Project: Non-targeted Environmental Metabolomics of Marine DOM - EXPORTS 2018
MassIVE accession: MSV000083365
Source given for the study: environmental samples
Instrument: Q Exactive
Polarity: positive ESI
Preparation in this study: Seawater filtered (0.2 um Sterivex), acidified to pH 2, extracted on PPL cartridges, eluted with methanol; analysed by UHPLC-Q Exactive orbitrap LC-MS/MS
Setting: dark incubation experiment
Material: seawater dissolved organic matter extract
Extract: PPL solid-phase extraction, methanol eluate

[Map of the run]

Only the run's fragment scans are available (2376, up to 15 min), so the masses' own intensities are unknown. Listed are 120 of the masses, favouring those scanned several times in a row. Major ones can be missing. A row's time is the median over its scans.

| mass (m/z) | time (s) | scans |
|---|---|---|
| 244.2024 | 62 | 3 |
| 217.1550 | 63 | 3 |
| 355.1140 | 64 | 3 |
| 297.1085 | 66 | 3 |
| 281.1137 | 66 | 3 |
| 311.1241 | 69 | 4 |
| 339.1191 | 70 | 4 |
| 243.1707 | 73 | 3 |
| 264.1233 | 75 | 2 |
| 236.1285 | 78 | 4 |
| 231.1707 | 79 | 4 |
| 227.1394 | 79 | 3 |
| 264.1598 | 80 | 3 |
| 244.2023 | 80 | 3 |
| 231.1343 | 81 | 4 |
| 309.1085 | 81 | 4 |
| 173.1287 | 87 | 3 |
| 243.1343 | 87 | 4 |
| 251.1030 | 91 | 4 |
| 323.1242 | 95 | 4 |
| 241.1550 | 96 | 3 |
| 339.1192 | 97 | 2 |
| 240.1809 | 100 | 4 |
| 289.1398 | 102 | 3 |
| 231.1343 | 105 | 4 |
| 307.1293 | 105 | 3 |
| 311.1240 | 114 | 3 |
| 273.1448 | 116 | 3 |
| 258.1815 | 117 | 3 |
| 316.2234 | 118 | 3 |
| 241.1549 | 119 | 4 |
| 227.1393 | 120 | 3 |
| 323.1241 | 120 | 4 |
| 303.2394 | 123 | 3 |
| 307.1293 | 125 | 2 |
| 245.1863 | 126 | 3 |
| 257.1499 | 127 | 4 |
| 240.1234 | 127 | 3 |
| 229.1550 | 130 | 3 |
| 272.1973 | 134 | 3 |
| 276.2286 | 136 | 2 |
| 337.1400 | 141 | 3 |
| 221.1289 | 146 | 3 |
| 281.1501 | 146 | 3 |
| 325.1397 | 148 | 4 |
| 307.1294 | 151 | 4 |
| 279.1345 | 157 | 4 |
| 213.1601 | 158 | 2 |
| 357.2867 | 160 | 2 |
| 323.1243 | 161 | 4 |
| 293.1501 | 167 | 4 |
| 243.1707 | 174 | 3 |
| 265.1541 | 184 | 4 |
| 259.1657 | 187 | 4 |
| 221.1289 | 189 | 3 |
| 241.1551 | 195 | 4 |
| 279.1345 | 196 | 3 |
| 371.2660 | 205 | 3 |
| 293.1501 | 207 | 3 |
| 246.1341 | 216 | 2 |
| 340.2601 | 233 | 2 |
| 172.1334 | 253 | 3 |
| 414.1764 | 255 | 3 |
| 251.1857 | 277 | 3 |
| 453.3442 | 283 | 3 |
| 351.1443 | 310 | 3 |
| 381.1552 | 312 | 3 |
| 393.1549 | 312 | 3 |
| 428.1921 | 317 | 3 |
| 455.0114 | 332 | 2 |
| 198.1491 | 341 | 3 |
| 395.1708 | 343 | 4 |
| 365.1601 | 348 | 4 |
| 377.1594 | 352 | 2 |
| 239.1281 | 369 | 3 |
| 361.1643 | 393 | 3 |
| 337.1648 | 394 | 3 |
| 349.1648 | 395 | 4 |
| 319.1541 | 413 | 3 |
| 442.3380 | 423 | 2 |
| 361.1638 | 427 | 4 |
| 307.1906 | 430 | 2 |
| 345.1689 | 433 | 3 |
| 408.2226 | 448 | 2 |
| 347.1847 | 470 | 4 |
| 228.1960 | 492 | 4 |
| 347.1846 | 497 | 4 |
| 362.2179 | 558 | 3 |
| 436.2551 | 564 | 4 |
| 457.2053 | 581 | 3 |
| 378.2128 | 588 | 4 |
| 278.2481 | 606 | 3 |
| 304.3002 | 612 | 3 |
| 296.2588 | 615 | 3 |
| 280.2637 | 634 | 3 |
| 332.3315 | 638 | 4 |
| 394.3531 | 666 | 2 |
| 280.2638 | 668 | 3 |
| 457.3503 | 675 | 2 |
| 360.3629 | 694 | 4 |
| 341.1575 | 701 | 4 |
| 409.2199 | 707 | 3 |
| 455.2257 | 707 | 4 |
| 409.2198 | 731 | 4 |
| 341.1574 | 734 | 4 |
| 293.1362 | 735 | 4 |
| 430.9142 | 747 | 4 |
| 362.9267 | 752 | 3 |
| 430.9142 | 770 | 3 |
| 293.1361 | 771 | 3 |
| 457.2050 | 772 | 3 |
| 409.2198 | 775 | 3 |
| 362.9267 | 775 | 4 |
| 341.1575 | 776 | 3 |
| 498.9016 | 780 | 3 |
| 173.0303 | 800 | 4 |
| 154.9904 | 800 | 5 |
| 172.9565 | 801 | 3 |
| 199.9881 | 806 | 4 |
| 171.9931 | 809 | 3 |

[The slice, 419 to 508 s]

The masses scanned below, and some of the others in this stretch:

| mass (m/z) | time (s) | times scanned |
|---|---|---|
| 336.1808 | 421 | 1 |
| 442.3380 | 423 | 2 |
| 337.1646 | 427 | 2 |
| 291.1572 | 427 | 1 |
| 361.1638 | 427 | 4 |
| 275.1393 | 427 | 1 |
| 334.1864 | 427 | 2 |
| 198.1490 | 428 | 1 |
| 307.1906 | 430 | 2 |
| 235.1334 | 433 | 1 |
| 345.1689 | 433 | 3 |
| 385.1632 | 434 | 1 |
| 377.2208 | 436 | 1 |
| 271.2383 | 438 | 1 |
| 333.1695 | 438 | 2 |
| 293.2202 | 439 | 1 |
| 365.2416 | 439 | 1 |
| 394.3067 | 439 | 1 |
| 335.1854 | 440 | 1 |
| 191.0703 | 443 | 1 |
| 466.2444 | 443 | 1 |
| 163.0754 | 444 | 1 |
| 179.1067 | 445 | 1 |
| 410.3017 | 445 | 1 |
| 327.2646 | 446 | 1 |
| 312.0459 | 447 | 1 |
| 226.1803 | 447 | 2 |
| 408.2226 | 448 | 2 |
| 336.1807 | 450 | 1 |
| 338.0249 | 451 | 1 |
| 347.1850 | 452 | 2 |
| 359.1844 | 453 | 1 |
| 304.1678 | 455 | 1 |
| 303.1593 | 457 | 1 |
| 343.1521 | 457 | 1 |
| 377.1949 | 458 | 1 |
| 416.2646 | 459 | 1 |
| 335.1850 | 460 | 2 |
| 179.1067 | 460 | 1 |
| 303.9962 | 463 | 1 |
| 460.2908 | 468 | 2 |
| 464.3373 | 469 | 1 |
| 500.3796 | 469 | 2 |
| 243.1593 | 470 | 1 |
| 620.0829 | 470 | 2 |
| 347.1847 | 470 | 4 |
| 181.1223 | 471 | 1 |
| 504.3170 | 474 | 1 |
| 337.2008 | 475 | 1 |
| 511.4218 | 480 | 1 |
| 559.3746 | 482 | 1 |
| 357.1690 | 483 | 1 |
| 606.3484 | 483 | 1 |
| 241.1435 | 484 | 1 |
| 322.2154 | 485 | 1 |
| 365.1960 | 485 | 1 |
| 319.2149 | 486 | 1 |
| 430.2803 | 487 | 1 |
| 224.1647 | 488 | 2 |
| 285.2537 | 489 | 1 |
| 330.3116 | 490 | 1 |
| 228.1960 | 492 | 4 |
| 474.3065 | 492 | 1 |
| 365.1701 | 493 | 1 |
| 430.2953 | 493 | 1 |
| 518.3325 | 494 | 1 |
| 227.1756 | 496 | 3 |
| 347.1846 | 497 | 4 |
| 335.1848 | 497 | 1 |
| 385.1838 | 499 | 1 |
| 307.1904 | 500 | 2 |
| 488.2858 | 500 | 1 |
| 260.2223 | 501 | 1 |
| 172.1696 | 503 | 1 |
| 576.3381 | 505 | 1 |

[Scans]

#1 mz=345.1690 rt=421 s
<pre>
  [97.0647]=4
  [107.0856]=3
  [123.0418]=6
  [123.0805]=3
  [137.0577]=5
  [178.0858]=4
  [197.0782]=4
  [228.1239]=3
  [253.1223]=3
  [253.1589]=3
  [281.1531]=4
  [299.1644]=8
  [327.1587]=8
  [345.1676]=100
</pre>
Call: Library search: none. Formula: undetermined. Precursor loses H2O to 327.1587, CH2O2 to 299.1644, CH2O2 + H2O to 281.1531. Small ions: 107.0856 C8H11+, 97.0647 C6H9O+.

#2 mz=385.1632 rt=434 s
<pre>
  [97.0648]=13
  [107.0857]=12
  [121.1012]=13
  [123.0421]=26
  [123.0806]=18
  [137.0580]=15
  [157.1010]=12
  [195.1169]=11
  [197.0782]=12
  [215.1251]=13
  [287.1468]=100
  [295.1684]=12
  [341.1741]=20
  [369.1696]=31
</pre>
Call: Likely formula C20H26O6 ([M+Na]+, ion C20H26NaO6+). This ion alone may not settle the call.
Annotated peaks:
  97.0648 C6H9O+
  107.0857 C8H11+
  121.1012 C9H13+
  123.0421 C5H8NaO2+
  137.0580 C6H10NaO2+
  157.1010 C12H13+
  195.1169 C15H15+ loss of C5H11NaO6
  197.0782 C8H14NaO4+ loss of C12H12O2
  215.1251 C9H20NaO4+ loss of C11H6O2

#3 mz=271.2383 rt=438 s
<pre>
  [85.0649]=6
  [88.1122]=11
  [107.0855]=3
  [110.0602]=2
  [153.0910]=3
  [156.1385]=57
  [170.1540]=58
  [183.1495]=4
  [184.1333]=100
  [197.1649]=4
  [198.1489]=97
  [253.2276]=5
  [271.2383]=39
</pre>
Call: Likely formula C15H30N2O2 ([M+H]+, ion C15H31N2O2+).
Annotated peaks:
  85.0649 C5H9O+ loss of C10H22N2O
  88.1122 C5H14N+ loss of C10H17NO2
  156.1385 C9H18NO+ loss of C6H13NO
  170.1540 C10H20NO+ loss of C5H11NO
  183.1495 C10H19N2O+ loss of C5H12O
  184.1333 C10H18NO2+ loss of C5H13N
  197.1649 C11H21N2O+ loss of C4H10O
  198.1489 C11H20NO2+ loss of C4H11N
  253.2276 C15H29N2O+ loss of H2O
  271.2383 C15H31N2O2+ precursor

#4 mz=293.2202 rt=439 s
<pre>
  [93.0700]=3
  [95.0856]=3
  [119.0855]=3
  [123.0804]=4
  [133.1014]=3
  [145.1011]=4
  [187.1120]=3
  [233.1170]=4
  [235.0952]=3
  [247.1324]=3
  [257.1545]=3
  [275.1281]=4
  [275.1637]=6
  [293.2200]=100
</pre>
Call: Appears at about the same time as scan 3, and together they fit one molecule, C15H30N2O2, as [M+H]+ there and [M+Na]+ here. The ion is then C15H30N2NaO2+.

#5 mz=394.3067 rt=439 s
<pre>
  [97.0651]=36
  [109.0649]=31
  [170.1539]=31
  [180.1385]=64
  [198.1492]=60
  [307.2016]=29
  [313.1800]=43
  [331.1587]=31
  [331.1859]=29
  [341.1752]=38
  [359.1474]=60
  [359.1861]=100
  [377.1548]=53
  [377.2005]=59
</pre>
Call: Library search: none. Formula: undetermined. Small ions: 170.1539 C10H20NO+, 109.0649 C7H9O+, 97.0651 C6H9O+.

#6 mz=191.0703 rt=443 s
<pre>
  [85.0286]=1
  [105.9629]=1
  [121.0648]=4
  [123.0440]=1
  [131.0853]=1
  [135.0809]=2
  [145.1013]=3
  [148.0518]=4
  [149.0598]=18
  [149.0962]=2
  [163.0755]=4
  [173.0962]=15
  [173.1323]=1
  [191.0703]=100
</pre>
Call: The ion is C11H11O3+.
Annotated peaks:
  85.0286 C4H5O2+ loss of C7H6O
  121.0648 C8H9O+ loss of C3H2O2
  123.0440 C7H7O2+ loss of C4H4O
  135.0809 C9H11O+ loss of C2O2
  148.0518 C9H8O2+•
  149.0598 C9H9O2+ loss of C2H2O
  163.0755 C10H11O2+ loss of CO
  191.0703 C11H11O3+ precursor

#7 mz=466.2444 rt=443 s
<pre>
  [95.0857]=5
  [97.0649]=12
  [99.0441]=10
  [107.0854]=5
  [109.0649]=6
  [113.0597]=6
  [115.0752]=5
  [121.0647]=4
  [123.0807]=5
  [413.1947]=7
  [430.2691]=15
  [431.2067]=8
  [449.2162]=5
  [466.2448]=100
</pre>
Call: Ion formula probably C24H36NO8+.
Annotated peaks:
  95.0857 C7H11+
  97.0649 C6H9O+
  99.0441 C5H7O2+
  107.0854 C8H11+
  109.0649 C7H9O+
  113.0597 C6H9O2+
  115.0752 C6H11O2+
  121.0647 C8H9O+
  431.2067 C24H31O7+ loss of H2O + NH3
  449.2162 C24H33O8+ loss of NH3
  466.2448 C24H36NO8+ precursor

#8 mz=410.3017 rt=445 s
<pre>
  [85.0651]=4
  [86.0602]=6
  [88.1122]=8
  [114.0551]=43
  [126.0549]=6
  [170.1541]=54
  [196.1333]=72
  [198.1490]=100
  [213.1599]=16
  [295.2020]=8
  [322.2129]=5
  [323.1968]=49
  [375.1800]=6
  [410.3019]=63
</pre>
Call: Likely formula C22H39N3O4 ([M+H]+, ion C22H40N3O4+).
Annotated peaks:
  85.0651 C5H9O+
  86.0602 C4H8NO+
  88.1122 C5H14N+
  114.0551 C5H8NO2+
  126.0549 C6H8NO2+
  170.1541 C10H20NO+
  196.1333 C11H18NO2+
  198.1490 C11H20NO2+
  213.1599 C11H21N2O2+ loss of C11H19NO2
  295.2020 C16H27N2O3+ loss of C6H13NO
  322.2129 C17H28N3O3+ loss of C5H12O
  323.1968 C17H27N2O4+ loss of C5H13N
  410.3019 C22H40N3O4+ precursor

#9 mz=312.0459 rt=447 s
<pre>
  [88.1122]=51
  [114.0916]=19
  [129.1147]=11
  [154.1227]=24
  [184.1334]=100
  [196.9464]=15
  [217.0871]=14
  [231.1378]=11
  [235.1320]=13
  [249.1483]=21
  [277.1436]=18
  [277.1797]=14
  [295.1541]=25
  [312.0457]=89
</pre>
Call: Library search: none. Formula: undetermined. Small ions: 88.1122 C5H14N+.

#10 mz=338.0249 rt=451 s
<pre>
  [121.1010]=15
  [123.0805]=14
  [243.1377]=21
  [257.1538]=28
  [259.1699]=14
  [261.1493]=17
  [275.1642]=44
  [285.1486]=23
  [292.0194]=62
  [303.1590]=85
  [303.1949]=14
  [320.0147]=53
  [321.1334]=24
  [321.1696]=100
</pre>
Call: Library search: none. Formula: undetermined. Precursor loses H2O to 320.0147, CH2O2 to 292.0194. Small ions: 121.1010 C9H13+.

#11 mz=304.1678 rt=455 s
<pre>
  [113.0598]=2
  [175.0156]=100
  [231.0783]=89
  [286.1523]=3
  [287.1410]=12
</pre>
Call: Likely formula C14H23O4P ([M+NH4]+, ion C14H27NO4P+).
Annotated peaks:
  175.0156 C6H8O4P+ loss of C8H19N
  231.0783 C10H16O4P+ loss of C4H11N
  287.1410 C14H24O4P+ loss of NH3
Possible structures for C14H23O4P [M+NH4]+ (probability):
  dibutyl phenyl phosphate, CCCCOP(=O)(OCCCC)Oc1ccccc1, p=0.10
  (2,4-ditert-butylphenyl) dihydrogen phosphate, CC(C)(C)c1ccc(OP(=O)(O)O)c(C(C)(C)C)c1, p=0.09
  (3,5-ditert-butylphenyl) dihydrogen phosphate, CC(C)(C)c1cc(OP(=O)(O)O)cc(C(C)(C)C)c1, p=0.05
  not listed, p=0.76

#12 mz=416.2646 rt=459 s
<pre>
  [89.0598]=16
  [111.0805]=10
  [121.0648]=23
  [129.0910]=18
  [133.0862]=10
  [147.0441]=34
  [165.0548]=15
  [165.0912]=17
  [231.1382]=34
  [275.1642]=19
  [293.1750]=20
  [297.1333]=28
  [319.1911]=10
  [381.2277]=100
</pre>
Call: Likely formula C21H34O7 ([M+NH4]+, ion C21H38NO7+).
Annotated peaks:
  89.0598 C4H9O2+
  111.0805 C7H11O+
  121.0648 C8H9O+
  129.0910 C7H13O2+
  133.0862 C6H13O3+
  147.0441 C9H7O2+
  165.0548 C9H9O3+
  165.0912 C10H13O2+
  319.1911 C19H27O4+
  381.2277 C21H33O6+ loss of H2O + NH3

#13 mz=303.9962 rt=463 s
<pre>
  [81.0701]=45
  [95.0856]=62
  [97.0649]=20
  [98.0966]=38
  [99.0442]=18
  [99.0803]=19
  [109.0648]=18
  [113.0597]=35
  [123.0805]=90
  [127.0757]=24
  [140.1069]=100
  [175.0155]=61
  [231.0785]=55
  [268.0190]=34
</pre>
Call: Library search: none. Formula: undetermined. Precursor loses HCl to 268.0190. Small ions: 99.0803 C6H11O+, 99.0442 C5H7O2+, 98.0966 C6H12N+, 97.0649 C6H9O+, 95.0856 C7H11+, 81.0701 C6H9+.

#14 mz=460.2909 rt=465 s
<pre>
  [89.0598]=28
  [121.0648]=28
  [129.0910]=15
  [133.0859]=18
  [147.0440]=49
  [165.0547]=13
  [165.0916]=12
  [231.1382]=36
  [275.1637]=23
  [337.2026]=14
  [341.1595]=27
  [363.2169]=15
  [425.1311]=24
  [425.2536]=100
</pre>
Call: Likely formula C23H38O8 ([M+NH4]+, ion C23H42NO8+). Likely class: Organooxygen compounds.
Annotated peaks:
  89.0598 C4H9O2+
  121.0648 C8H9O+
  129.0910 C7H13O2+
  133.0859 C6H13O3+
  147.0440 C9H7O2+
  165.0547 C9H9O3+
  165.0916 C10H13O2+
  231.1382 C15H19O2+
  363.2169 C21H31O5+
  425.2536 C23H37O7+ loss of H2O + NH3

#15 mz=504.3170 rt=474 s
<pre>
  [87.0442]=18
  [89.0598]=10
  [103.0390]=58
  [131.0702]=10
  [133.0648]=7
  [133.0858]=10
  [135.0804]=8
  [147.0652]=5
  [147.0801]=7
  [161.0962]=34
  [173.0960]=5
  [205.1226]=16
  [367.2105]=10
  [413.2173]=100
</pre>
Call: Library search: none. Formula: undetermined. Small ions: 173.0960 C12H13O+, 147.0652 C6H11O4+, 135.0804 C9H11O+, 133.0858 C6H13O3+, 131.0702 C6H11O3+, 103.0390 C4H7O3+, 89.0598 C4H9O2+, 87.0442 C4H7O2+.

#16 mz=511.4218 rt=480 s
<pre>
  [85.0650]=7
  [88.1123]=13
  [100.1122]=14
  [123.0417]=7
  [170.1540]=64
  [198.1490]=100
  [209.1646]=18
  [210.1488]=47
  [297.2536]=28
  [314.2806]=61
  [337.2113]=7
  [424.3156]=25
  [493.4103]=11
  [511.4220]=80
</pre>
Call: Likely formula C28H54N4O4 ([M+H]+, ion C28H55N4O4+).
Annotated peaks:
  85.0650 C5H9O+
  88.1123 C5H14N+
  100.1122 C6H14N+
  170.1540 C10H20NO+
  198.1490 C11H20NO2+
  209.1646 C12H21N2O+
  210.1488 C12H20NO2+
  297.2536 C17H33N2O2+
  314.2806 C17H36N3O2+ loss of C11H19NO2
  511.4220 C28H55N4O4+ precursor
Possible structures for C28H54N4O4 [M+H]+ (probability):
  CCCCCNC(=O)CCCCC(=O)NCCCCCCNC(=O)CCCCC(=O)NCCCCC (in silico), p=0.17
  not listed, p=0.83

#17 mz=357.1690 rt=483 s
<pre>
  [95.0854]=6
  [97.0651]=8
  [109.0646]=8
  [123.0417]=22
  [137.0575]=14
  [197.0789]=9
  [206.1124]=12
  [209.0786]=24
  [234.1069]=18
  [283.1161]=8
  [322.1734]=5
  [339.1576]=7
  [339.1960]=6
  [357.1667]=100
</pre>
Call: Ion formula probably C19H26NaO5+. This ion alone may not settle the call.
Annotated peaks:
  95.0854 C7H11+
  97.0651 C6H9O+
  109.0646 C7H9O+
  123.0417 C5H8NaO2+
  137.0575 C6H10NaO2+
  197.0789 C8H14NaO4+ loss of C11H12O
  209.0786 C9H14NaO4+ loss of C10H12O
  339.1576 C19H24NaO4+ loss of H2O
  357.1667 C19H26NaO5+ precursor

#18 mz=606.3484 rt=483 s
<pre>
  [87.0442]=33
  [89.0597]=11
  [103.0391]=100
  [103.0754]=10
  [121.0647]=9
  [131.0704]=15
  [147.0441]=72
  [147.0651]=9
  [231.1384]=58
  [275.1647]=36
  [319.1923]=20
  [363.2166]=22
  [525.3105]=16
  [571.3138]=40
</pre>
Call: Likely formula C29H48O12 ([M+NH4]+, ion C29H52NO12+).
Annotated peaks:
  87.0442 C4H7O2+
  89.0597 C4H9O2+
  103.0391 C4H7O3+
  103.0754 C5H11O2+
  121.0647 C8H9O+
  131.0704 C6H11O3+
  147.0441 C9H7O2+
  147.0651 C6H11O4+
  231.1384 C15H19O2+
  275.1647 C17H23O3+

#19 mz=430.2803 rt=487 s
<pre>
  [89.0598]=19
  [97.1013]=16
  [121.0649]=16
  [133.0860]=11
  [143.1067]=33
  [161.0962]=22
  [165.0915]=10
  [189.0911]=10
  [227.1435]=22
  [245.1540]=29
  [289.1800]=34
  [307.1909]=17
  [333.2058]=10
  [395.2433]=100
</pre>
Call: Likely formula C22H36O7 ([M+NH4]+, ion C22H40NO7+).
Annotated peaks:
  89.0598 C4H9O2+
  97.1013 C7H13+
  121.0649 C8H9O+
  133.0860 C6H13O3+
  143.1067 C8H15O2+
  161.0962 C11H13O+
  165.0915 C10H13O2+
  189.0911 C12H13O2+
  227.1435 C16H19O+
  333.2058 C20H29O4+
  395.2433 C22H35O6+ loss of H2O + NH3

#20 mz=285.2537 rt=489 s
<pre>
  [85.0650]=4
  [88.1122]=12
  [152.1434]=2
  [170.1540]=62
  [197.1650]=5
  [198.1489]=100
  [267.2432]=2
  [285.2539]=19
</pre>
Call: The ion is C16H33N2O2+.
Annotated peaks:
  88.1122 C5H14N+ loss of C11H19NO2
  170.1540 C10H20NO+ loss of C6H13NO
  197.1650 C11H21N2O+ loss of C5H12O
  198.1489 C11H20NO2+ loss of C5H13N
  285.2539 C16H33N2O2+ precursor

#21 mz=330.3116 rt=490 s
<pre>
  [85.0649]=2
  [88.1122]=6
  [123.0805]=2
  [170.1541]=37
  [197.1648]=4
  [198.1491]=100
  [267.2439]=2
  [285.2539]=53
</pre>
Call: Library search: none. Formula: undetermined. Precursor loses C2H7N to 285.2539. Small ions: 170.1541 C10H20NO+, 88.1122 C5H14N+.

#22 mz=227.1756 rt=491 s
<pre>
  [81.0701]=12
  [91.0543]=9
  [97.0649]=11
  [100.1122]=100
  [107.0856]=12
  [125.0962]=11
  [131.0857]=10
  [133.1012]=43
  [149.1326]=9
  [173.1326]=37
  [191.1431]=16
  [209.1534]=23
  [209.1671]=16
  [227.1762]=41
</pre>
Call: Ion formula probably C12H23N2O2+.
Annotated peaks:
  81.0701 C6H9+ loss of C6H14N2O2
  91.0543 C7H7+
  97.0649 C6H9O+ loss of C6H14N2O
  100.1122 C6H14N+ loss of C6H9NO2
  107.0856 C8H11+ loss of C4H12N2O2
  125.0962 C8H13O+ loss of C4H10N2O
  131.0857 C10H11+
  133.1012 C10H13+
  149.1326 C11H17+ loss of CH6N2O2
  227.1762 C12H23N2O2+ precursor

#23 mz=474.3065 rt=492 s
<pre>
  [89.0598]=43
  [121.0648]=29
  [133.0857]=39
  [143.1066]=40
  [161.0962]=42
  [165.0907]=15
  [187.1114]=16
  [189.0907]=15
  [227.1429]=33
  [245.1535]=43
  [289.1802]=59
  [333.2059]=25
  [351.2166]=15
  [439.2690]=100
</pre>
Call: Likely formula C24H40O8 ([M+NH4]+, ion C24H44NO8+).
Annotated peaks:
  89.0598 C4H9O2+
  121.0648 C8H9O+
  133.0857 C6H13O3+
  143.1066 C8H15O2+
  161.0962 C11H13O+
  165.0907 C10H13O2+
  187.1114 C13H15O+
  189.0907 C12H13O2+
  227.1429 C16H19O+
  245.1535 C16H21O2+
  439.2690 C24H39O7+ loss of H2O + NH3

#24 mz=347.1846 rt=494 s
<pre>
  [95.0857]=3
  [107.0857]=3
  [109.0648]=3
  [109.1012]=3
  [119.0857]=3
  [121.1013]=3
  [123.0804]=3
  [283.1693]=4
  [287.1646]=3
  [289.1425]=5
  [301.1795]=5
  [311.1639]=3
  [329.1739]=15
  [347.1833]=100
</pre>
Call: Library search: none. Formula candidates: C15H28ClN4O3+ 0.21. Precursor loses H2O to 329.1739, 2 H2O to 311.1639, CH2O2 to 301.1795, CH2O2 + H2O to 283.1693. Small ions: 121.1013 C9H13+, 119.0857 C9H11+, 109.1012 C8H13+, 109.0648 C7H9O+, 107.0857 C8H11+, 95.0857 C7H11+.

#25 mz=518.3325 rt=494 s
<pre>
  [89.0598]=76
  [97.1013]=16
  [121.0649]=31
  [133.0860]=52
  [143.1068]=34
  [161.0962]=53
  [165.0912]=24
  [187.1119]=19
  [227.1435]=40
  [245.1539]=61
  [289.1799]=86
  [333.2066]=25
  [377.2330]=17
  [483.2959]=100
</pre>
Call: Likely formula C26H44O9 ([M+NH4]+, ion C26H48NO9+).
Annotated peaks:
  89.0598 C4H9O2+
  97.1013 C7H13+
  121.0649 C8H9O+
  133.0860 C6H13O3+
  143.1068 C8H15O2+
  161.0962 C11H13O+
  165.0912 C10H13O2+
  187.1119 C13H15O+
  227.1435 C16H19O+
  245.1539 C16H21O2+
  483.2959 C26H43O8+ loss of H2O + NH3

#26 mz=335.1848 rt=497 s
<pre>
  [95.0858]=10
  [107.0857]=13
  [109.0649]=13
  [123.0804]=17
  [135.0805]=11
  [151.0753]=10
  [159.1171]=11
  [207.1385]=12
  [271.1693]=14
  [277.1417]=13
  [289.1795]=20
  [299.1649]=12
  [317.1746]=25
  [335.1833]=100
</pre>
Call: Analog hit: artemisinin | CC1CCC2C(C)C(=O)OC3OC4(C)CCC1C32OO4 | [M+H-H2O]+ | delta +70.0419 | +C4H6O. Ion formula C19H27O5+. The scaffold is a hypothesis.
Annotated peaks:
  95.0858 C7H11+
  107.0857 C8H11+
  109.0649 C7H9O+
  135.0805 C9H11O+
  151.0753 C9H11O2+ loss of C10H16O3
  159.1171 C12H15+ loss of C7H12O5
  271.1693 C18H23O2+ loss of CH2O2 + H2O
  289.1795 C18H25O3+ loss of CH2O2
  299.1649 C19H23O3+ loss of 2 H2O
  317.1746 C19H25O4+ loss of H2O
  335.1833 C19H27O5+ precursor

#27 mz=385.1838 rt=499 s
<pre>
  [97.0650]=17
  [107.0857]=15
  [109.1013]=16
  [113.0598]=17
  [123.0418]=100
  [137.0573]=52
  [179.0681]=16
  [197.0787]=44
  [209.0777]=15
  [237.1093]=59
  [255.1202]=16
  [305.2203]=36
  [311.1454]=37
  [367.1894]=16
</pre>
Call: Ion formula probably C17H30NaO8+.
Annotated peaks:
  97.0650 C6H9O+
  107.0857 C8H11+
  109.1013 C8H13+
  113.0598 C6H9O2+
  123.0418 C5H8NaO2+
  137.0573 C6H10NaO2+
  179.0681 C8H12NaO3+
  197.0787 C8H14NaO4+ loss of C9H16O4
  209.0777 C9H14NaO4+ loss of C8H16O4
  237.1093 C11H18NaO4+ loss of C6H12O4
  255.1202 C11H20NaO5+ loss of C6H10O3

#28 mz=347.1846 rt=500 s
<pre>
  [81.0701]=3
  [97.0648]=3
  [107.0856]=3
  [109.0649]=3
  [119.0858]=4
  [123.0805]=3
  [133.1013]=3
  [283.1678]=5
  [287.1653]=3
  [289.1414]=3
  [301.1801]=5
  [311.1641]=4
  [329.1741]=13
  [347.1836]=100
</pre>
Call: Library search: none. Formula: undetermined. Precursor loses H2O to 329.1741, 2 H2O to 311.1641, CH2O2 to 301.1801, CH2O2 + H2O to 283.1678. Small ions: 133.1013 C10H13+, 119.0858 C9H11+, 109.0649 C7H9O+, 107.0856 C8H11+, 97.0648 C6H9O+, 81.0701 C6H9+.

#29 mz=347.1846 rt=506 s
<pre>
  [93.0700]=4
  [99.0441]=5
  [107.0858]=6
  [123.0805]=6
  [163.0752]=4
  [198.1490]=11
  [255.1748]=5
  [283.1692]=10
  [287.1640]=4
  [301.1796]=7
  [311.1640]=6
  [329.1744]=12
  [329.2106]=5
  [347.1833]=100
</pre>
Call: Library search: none. Formula candidates: C15H28ClN4O3+ 0.22. Precursor loses H2O to 329.1744, 2 H2O to 311.1640, CH2O2 to 301.1796, CH2O2 + H2O to 283.1692. Small ions: 107.0858 C8H11+, 99.0441 C5H7O2+, 93.0700 C7H9+.

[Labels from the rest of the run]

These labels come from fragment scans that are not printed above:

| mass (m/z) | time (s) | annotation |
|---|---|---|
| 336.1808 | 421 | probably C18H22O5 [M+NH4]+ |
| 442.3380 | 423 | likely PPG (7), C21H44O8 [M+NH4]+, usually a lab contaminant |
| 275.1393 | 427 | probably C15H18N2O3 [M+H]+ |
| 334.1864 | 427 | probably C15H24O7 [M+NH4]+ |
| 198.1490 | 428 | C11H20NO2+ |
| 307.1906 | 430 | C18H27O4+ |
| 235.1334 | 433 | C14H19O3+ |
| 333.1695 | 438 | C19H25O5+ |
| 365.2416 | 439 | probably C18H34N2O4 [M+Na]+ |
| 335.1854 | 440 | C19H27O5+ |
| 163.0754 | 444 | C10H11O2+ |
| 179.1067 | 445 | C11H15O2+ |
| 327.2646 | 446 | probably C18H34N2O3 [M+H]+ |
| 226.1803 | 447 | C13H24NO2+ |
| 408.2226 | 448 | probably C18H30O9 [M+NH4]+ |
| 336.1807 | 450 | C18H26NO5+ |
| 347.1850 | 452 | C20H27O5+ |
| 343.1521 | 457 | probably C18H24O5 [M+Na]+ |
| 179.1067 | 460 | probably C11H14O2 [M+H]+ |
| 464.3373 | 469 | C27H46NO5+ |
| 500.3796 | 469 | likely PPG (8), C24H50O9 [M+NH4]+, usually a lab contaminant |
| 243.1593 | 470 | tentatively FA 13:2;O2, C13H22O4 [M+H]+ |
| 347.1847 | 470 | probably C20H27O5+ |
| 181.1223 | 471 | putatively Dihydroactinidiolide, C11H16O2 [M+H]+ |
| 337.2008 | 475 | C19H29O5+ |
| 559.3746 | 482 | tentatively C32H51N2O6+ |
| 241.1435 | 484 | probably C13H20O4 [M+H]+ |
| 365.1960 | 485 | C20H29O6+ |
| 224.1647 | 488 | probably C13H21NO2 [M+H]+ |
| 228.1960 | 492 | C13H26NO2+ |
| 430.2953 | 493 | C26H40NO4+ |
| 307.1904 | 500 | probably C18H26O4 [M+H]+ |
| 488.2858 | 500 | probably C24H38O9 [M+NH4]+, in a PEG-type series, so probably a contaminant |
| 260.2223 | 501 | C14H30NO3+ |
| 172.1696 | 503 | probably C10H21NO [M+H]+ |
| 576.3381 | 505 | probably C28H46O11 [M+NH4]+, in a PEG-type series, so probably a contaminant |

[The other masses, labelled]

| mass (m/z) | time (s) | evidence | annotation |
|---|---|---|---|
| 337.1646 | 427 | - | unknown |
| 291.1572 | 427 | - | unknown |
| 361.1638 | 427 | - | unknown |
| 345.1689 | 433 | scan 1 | unknown |
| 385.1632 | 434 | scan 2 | probably C20H26O6 [M+Na]+ |
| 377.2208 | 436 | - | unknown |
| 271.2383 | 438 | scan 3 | probably C15H30N2O2 [M+H]+ |
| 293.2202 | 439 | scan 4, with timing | probably [M+Na]+ of the molecule that gives 271.2383 (C15H30N2O2) |
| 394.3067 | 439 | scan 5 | unknown |
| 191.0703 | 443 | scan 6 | C11H11O3+ |
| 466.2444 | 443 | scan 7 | tentatively C24H36NO8+ |
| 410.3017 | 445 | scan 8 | probably C22H39N3O4 [M+H]+ |
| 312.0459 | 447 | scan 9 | unknown |
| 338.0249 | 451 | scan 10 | unknown |
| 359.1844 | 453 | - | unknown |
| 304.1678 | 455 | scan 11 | probably C14H23O4P [M+NH4]+ |
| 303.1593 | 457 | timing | probably [M+H-H2O]+ of the molecule that gives 343.1521 (C18H24O5) |
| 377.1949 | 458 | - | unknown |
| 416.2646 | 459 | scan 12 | probably C21H34O7 [M+NH4]+ |
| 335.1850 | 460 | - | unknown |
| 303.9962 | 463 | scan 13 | unknown |
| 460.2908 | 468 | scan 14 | probably C23H38O8 [M+NH4]+ |
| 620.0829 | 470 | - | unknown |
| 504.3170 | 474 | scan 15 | unknown |
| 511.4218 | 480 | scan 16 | probably C28H54N4O4 [M+H]+ |
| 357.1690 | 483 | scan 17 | tentatively C19H26NaO5+ |
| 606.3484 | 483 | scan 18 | probably C29H48O12 [M+NH4]+ |
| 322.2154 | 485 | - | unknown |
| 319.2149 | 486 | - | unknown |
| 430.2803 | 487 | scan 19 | probably C22H36O7 [M+NH4]+ |
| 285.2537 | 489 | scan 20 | C16H33N2O2+ |
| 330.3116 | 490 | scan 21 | unknown |
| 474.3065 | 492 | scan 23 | probably C24H40O8 [M+NH4]+ |
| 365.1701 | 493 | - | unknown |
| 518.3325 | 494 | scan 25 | probably C26H44O9 [M+NH4]+ |
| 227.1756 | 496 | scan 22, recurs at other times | tentatively C12H23N2O2+ (perhaps background, or a peak's tail) |
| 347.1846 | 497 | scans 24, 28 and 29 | unknown |
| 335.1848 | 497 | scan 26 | C19H27O5+ |
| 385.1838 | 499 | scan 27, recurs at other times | tentatively C17H30NaO8+ (perhaps background, or a peak's tail) |

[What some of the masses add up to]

- At 438 s, 2 masses probably come from one molecule, C15H30N2O2: 271.2383 [M+H]+ and 293.2202 [M+Na]+.
- At 457 s, 2 masses probably come from one molecule, C18H24O5: 343.1521 [M+Na]+ and 303.1593 [M+H-H2O]+.